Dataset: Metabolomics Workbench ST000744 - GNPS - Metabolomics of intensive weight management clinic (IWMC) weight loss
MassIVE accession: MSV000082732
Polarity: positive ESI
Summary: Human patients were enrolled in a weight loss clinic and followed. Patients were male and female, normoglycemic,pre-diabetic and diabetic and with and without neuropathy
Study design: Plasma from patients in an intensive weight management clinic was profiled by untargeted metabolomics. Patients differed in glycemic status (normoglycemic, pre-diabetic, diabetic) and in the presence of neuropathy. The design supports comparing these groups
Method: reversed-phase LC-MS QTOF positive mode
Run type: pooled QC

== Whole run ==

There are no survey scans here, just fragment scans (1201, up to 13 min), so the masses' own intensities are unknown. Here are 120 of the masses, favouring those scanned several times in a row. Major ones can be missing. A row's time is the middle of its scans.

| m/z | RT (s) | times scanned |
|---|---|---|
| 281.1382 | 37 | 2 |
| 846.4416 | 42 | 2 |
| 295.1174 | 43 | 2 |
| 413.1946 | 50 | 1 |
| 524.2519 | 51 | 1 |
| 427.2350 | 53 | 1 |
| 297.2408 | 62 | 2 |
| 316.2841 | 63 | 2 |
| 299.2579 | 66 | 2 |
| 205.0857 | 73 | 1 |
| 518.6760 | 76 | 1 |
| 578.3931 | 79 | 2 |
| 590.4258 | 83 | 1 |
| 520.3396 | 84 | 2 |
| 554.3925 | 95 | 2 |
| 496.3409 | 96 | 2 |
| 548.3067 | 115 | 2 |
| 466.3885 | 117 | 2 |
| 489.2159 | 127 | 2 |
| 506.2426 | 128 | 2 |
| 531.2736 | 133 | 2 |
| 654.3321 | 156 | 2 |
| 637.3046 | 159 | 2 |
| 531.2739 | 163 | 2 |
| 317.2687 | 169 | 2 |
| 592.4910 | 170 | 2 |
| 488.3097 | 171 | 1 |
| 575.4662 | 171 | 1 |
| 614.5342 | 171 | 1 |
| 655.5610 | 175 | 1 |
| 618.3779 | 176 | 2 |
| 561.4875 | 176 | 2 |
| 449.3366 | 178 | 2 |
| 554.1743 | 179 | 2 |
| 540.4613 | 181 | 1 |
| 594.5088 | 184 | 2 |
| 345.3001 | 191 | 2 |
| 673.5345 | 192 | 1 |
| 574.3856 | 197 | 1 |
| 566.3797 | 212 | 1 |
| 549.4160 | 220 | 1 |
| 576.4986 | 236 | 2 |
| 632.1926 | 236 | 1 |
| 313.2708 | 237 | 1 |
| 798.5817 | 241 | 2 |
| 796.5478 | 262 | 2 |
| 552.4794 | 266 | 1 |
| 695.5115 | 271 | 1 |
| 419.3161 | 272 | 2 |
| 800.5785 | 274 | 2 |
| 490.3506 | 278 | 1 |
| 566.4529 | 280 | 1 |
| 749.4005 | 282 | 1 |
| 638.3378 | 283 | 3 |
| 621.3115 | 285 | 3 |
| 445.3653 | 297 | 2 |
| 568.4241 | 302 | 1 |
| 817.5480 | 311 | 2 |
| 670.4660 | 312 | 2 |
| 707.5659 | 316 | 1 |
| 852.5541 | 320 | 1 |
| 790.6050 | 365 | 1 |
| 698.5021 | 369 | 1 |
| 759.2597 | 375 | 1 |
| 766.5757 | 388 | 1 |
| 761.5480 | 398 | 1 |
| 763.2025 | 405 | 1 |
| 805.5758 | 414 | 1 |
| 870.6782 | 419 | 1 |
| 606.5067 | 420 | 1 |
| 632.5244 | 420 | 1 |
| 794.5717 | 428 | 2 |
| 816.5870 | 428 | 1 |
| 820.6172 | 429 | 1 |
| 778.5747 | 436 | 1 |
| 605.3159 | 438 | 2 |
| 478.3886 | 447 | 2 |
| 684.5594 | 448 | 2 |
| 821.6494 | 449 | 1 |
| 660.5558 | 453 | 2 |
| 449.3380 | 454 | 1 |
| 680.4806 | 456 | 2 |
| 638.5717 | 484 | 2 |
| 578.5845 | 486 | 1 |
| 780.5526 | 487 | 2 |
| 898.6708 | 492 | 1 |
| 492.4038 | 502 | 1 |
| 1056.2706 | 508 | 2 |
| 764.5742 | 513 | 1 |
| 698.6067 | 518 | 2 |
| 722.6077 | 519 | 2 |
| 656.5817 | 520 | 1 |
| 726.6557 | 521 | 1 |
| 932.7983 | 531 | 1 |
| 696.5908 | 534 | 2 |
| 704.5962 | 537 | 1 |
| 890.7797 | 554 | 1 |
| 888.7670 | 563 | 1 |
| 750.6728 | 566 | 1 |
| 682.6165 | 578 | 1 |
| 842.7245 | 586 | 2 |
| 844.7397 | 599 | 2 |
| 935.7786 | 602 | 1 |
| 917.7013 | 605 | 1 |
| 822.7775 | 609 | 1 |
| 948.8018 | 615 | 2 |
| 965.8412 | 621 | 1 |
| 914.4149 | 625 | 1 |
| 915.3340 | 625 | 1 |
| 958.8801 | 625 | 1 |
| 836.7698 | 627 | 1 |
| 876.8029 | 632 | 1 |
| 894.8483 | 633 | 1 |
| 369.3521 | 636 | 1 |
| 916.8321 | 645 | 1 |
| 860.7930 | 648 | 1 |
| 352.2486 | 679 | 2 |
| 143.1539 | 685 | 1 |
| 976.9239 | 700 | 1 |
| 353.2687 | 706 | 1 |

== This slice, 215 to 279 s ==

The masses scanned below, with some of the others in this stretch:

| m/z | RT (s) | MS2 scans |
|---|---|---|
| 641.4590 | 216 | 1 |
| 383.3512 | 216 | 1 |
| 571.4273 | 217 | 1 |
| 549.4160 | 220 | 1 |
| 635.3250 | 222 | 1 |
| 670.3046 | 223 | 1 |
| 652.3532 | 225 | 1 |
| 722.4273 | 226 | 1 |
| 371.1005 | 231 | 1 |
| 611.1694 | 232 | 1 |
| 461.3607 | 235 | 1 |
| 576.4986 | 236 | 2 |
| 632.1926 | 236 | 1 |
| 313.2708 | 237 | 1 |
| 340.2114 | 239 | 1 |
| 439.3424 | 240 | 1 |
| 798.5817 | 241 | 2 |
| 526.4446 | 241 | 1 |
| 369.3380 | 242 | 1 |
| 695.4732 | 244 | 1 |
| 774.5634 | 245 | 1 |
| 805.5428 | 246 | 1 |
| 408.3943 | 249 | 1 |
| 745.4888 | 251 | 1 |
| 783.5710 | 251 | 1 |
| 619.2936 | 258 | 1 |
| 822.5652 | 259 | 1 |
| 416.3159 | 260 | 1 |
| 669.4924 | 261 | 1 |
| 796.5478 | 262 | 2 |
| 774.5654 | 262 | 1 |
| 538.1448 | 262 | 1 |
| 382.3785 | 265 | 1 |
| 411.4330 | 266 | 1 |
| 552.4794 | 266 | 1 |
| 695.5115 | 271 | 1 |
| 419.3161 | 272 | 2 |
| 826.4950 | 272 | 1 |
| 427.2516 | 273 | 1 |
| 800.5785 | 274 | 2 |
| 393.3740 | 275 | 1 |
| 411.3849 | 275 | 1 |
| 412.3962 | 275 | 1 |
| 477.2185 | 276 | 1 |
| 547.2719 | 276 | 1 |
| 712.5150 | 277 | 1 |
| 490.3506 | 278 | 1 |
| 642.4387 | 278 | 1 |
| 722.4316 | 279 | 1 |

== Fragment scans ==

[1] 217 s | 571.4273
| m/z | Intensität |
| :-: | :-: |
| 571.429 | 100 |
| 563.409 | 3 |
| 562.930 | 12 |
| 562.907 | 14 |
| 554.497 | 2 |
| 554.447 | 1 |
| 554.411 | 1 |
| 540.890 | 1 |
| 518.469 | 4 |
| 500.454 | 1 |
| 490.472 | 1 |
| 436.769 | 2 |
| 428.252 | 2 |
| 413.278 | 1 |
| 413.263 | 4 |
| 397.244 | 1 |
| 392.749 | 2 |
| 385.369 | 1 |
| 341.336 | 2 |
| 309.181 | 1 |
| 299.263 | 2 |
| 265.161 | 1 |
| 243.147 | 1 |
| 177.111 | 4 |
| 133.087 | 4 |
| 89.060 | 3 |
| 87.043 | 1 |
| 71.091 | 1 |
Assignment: By mass alone: 89.060 C4H9O2+, 87.043 C4H7O2+. No confident formula. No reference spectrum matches.

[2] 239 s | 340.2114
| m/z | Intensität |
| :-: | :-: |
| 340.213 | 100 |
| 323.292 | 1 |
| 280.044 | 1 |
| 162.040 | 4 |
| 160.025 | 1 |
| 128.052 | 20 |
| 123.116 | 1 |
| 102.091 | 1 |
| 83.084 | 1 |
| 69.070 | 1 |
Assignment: By mass alone: 123.116 C9H15+, 102.091 C5H12NO+. Formula candidates: C19H34NS2+ 0.18. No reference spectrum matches.

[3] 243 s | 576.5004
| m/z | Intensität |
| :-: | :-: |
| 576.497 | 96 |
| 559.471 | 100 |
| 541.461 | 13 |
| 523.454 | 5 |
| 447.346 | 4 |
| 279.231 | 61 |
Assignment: C36H66NO4+; most likely C36H62O4 as [M+NH4]+. No structure assigned. Class: Fatty Acyls.
Annotated peaks:
- m/z 279.231 C18H31O2+
- m/z 447.346 C28H47O4+
- m/z 541.461 C36H61O3+
- m/z 559.471 C36H63O4+
- m/z 576.497 C36H66NO4+ precursor

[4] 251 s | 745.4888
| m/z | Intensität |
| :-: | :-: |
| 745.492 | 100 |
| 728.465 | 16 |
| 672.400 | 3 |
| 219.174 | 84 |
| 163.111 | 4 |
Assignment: [M+NH4]+ of C44H61N3O6; best candidate, uncertain: CC(C)(C)c1cc(Cn2c(=O)n(Cc3cc(C(C)(C)C)c(O)c(C(C)(C)C)c3)c(=O)n(Cc3cc(C(C)(C)C)c(O)c(C(C)(C)C)c3)c2=O)ccc1O. Class: Benzene and substituted derivatives.
Candidates for C44H61N3O6 [M+NH4]+, with the chance of each:
- CC(C)(C)c1cc(Cn2c(=O)n(Cc3cc(C(C)(C)C)c(O)c(C(C)(C)C)c3)c(=O)n(Cc3cc(C(C)(C)C)c(O)c(C(C)(C)C)c3)c2=O)ccc1O (67%)
- other (33%)
Annotated peaks:
- m/z 163.111 C11H15O+
- m/z 219.174 C15H23O+
- m/z 728.465 C44H62N3O6+
- m/z 745.492 C44H65N4O6+ precursor

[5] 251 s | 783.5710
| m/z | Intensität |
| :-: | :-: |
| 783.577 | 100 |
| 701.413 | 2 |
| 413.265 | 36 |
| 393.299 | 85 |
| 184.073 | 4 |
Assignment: C46H80NaO8+; most likely C46H80O8 as [M+Na]+. No structure assigned.
Annotated peaks:
- m/z 393.299 C24H41O4+
- m/z 413.265 C24H38NaO4+
- m/z 783.577 C46H80NaO8+ precursor

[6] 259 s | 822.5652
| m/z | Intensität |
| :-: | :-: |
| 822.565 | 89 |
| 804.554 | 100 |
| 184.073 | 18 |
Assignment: Probably PC 38:6;O, C46H80NO9P, as [M+H]+.
Annotated peaks:
- m/z 184.073 C5H15NO4P+
- m/z 804.554 C46H79NO8P+
- m/z 822.565 C46H81NO9P+ precursor

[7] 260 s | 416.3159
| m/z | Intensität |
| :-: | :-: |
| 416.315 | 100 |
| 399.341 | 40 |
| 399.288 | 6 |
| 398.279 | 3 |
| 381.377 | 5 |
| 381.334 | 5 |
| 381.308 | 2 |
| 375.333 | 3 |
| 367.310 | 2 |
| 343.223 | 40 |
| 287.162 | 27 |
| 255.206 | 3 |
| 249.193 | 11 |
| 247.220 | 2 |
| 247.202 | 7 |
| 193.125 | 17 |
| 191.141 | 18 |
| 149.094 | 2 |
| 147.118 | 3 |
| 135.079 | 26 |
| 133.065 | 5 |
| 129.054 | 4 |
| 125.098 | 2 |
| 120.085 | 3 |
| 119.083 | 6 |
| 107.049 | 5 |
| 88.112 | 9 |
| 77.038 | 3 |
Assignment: Best ion formula, uncertain: C26H42NO3+. The call may need more than this one scan.

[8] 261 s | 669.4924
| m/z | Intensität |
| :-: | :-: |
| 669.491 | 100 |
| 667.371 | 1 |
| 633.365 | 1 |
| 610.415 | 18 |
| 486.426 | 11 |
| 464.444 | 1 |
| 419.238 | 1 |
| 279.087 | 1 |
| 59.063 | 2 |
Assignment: Best ion formula, uncertain: C35H71N2NaO6P+. This scan alone may not settle the call.

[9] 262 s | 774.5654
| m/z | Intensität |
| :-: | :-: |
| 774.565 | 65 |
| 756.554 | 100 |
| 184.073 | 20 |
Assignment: A weak lead: PC 34:2;O, C42H80NO9P, [M+H]+. This scan alone may not settle the call.
Annotated peaks:
- m/z 184.073 C5H15NO4P+
- m/z 756.554 C42H79NO8P+
- m/z 774.565 C42H81NO9P+ precursor

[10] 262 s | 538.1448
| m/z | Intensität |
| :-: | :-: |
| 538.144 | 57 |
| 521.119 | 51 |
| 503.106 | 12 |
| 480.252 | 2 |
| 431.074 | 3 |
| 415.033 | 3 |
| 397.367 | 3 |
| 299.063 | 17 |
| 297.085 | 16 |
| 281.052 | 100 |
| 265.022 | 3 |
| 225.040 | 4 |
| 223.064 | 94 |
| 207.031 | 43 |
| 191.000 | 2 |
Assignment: Mass differences fit NH3 to 521.119, H2O + NH3 to 503.106. No confident formula. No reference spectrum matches.

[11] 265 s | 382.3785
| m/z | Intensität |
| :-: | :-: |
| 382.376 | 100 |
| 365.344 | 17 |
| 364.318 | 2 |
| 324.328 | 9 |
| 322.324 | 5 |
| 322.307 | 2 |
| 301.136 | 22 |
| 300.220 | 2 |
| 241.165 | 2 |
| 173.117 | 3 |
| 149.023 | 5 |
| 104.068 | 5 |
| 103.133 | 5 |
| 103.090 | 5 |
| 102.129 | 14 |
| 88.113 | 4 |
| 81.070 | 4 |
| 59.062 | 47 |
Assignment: By mass alone: 173.117 C9H17O3+, 81.070 C6H9+. No confident formula. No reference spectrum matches.

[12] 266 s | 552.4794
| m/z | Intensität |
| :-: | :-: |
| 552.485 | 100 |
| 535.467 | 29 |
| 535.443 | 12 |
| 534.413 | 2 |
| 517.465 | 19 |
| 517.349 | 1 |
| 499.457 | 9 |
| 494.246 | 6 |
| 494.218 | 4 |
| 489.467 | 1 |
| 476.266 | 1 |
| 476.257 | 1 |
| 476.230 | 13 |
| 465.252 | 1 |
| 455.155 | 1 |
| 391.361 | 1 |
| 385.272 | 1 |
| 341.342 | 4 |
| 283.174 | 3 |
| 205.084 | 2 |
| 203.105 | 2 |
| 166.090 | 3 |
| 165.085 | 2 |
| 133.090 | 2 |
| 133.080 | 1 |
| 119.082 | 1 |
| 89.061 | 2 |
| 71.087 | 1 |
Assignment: Best ion formula, uncertain: C30H66NO7+.

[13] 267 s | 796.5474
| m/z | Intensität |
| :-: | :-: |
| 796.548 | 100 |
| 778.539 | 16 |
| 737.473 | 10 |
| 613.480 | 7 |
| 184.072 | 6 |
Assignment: Appears at about the same time as scan 9, and the two masses fit one molecule, C42H80NO9P, as [M+H]+ there and [M+Na]+ here. Going by this scan only: Best ion formula, uncertain: C44H79NO9P+.
Annotated peaks:
- m/z 737.473 C41H70O9P+
- m/z 778.539 C44H77NO8P+
- m/z 796.548 C44H79NO9P+ precursor

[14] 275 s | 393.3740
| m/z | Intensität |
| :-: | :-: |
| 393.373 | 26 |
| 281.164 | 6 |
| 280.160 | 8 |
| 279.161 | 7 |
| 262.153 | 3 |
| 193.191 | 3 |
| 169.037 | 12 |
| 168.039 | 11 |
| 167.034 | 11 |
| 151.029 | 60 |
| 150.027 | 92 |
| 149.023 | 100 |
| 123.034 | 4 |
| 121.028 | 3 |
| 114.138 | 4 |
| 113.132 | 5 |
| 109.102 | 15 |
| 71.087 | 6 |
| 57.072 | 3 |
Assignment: By mass alone: 168.039 C6H6N3O3+, 113.132 C8H17+. No confident formula. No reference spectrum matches.

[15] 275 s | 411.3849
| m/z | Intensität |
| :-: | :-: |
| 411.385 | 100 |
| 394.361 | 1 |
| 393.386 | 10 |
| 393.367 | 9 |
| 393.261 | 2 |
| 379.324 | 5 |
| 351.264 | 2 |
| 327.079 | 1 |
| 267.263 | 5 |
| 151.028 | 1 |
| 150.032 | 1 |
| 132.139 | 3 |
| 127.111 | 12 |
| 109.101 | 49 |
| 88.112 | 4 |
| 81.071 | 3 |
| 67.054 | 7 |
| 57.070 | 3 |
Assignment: Best ion formula, uncertain: C26H51O3+. This scan alone may not settle the call.
Annotated peaks:
- m/z 57.070 C4H9+
- m/z 67.054 C5H7+
- m/z 109.101 C8H13+
- m/z 127.111 C8H15O+
- m/z 411.385 C26H51O3+ precursor

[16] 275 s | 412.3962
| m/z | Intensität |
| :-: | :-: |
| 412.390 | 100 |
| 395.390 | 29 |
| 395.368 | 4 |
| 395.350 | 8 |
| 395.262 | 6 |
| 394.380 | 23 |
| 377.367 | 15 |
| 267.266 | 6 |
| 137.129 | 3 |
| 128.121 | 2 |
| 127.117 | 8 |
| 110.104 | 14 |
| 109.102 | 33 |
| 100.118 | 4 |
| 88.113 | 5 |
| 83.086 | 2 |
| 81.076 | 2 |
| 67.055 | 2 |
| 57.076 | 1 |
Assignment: Mass differences fit NH3 to 395.368. By mass alone: 88.113 C5H14N+, 83.086 C6H11+. No confident formula. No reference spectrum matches.

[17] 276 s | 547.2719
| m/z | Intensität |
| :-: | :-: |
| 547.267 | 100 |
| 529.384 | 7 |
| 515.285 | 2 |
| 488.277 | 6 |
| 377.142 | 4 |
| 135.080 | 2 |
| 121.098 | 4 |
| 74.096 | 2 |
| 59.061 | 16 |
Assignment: By mass alone: 135.080 C9H11O+, 74.096 C4H12N+. No confident formula. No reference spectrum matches.

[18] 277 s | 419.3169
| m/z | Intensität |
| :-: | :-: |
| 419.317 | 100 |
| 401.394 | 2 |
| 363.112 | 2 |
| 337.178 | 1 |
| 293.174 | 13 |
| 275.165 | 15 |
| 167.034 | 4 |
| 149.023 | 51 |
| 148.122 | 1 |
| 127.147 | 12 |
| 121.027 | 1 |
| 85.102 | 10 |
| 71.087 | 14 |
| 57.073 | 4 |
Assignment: [M+H]+ of C26H42O4; probably Diisononyl phthalate, CC(C)CCCCCCOC(=O)c1ccccc1C(=O)OCCCCCCC(C)C or a near isomer. Class: Benzene and substituted derivatives.
Annotated peaks:
- m/z 127.147 C9H19+
- m/z 149.023 C8H5O3+
- m/z 167.034 C8H7O4+
- m/z 275.165 C17H23O3+
- m/z 293.174 C17H25O4+
- m/z 419.317 C26H43O4+ precursor

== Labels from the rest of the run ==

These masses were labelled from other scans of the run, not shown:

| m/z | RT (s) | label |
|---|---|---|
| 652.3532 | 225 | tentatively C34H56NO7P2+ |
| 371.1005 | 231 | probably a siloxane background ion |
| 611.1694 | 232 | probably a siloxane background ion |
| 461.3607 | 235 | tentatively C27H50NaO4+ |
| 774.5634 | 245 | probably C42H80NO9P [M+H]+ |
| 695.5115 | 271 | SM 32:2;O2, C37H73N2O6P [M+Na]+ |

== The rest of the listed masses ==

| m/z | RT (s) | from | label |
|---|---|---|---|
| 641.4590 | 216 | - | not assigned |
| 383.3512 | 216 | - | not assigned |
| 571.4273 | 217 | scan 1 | not assigned |
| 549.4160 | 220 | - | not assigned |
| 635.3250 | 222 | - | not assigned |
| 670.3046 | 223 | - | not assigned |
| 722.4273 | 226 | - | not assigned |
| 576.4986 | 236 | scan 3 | probably C36H62O4 [M+NH4]+ |
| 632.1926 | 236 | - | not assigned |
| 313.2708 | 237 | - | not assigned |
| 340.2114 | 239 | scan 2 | not assigned |
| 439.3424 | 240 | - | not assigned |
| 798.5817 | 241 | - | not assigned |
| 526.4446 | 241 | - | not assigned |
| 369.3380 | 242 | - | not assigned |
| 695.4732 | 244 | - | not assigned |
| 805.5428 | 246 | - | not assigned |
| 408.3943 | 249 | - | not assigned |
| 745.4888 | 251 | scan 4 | tentatively CC(C)(C)c1cc(Cn2c(=O)n(Cc3cc(C(C)(C)C)c(O)c(C(C)(C)C)c3)c(=O)n(Cc3cc(C(C)(C)C)c(O)c(C(C)(C)C)c3)c2=O)ccc1O, C44H61N3O6 [M+NH4]+, usually a lab contaminant |
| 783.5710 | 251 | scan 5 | probably C46H80O8 [M+Na]+ |
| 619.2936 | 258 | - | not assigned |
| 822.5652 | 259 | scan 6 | likely PC 38:6;O, C46H80NO9P [M+H]+ |
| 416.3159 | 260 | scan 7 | tentatively C26H42NO3+ |
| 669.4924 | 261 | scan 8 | tentatively C35H71N2NaO6P+ |
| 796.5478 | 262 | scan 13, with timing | tentatively C44H79NO9P+, though it may just be [M+Na]+ of the molecule that gives 774.5654 (tentatively PC 34:2;O) |
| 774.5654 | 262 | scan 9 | tentatively PC 34:2;O, C42H80NO9P [M+H]+ |
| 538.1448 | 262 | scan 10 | not assigned |
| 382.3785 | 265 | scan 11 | not assigned |
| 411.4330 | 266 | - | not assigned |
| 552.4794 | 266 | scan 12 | tentatively C30H66NO7+ |
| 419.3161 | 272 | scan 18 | likely Diisononyl phthalate or an isomer, C26H42O4 [M+H]+, usually a lab contaminant |
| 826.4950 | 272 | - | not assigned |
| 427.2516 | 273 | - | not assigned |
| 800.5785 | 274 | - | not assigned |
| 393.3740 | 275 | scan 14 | not assigned |
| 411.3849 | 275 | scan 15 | tentatively C26H51O3+ |
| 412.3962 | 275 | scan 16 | not assigned |
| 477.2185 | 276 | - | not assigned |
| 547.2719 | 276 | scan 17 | not assigned |
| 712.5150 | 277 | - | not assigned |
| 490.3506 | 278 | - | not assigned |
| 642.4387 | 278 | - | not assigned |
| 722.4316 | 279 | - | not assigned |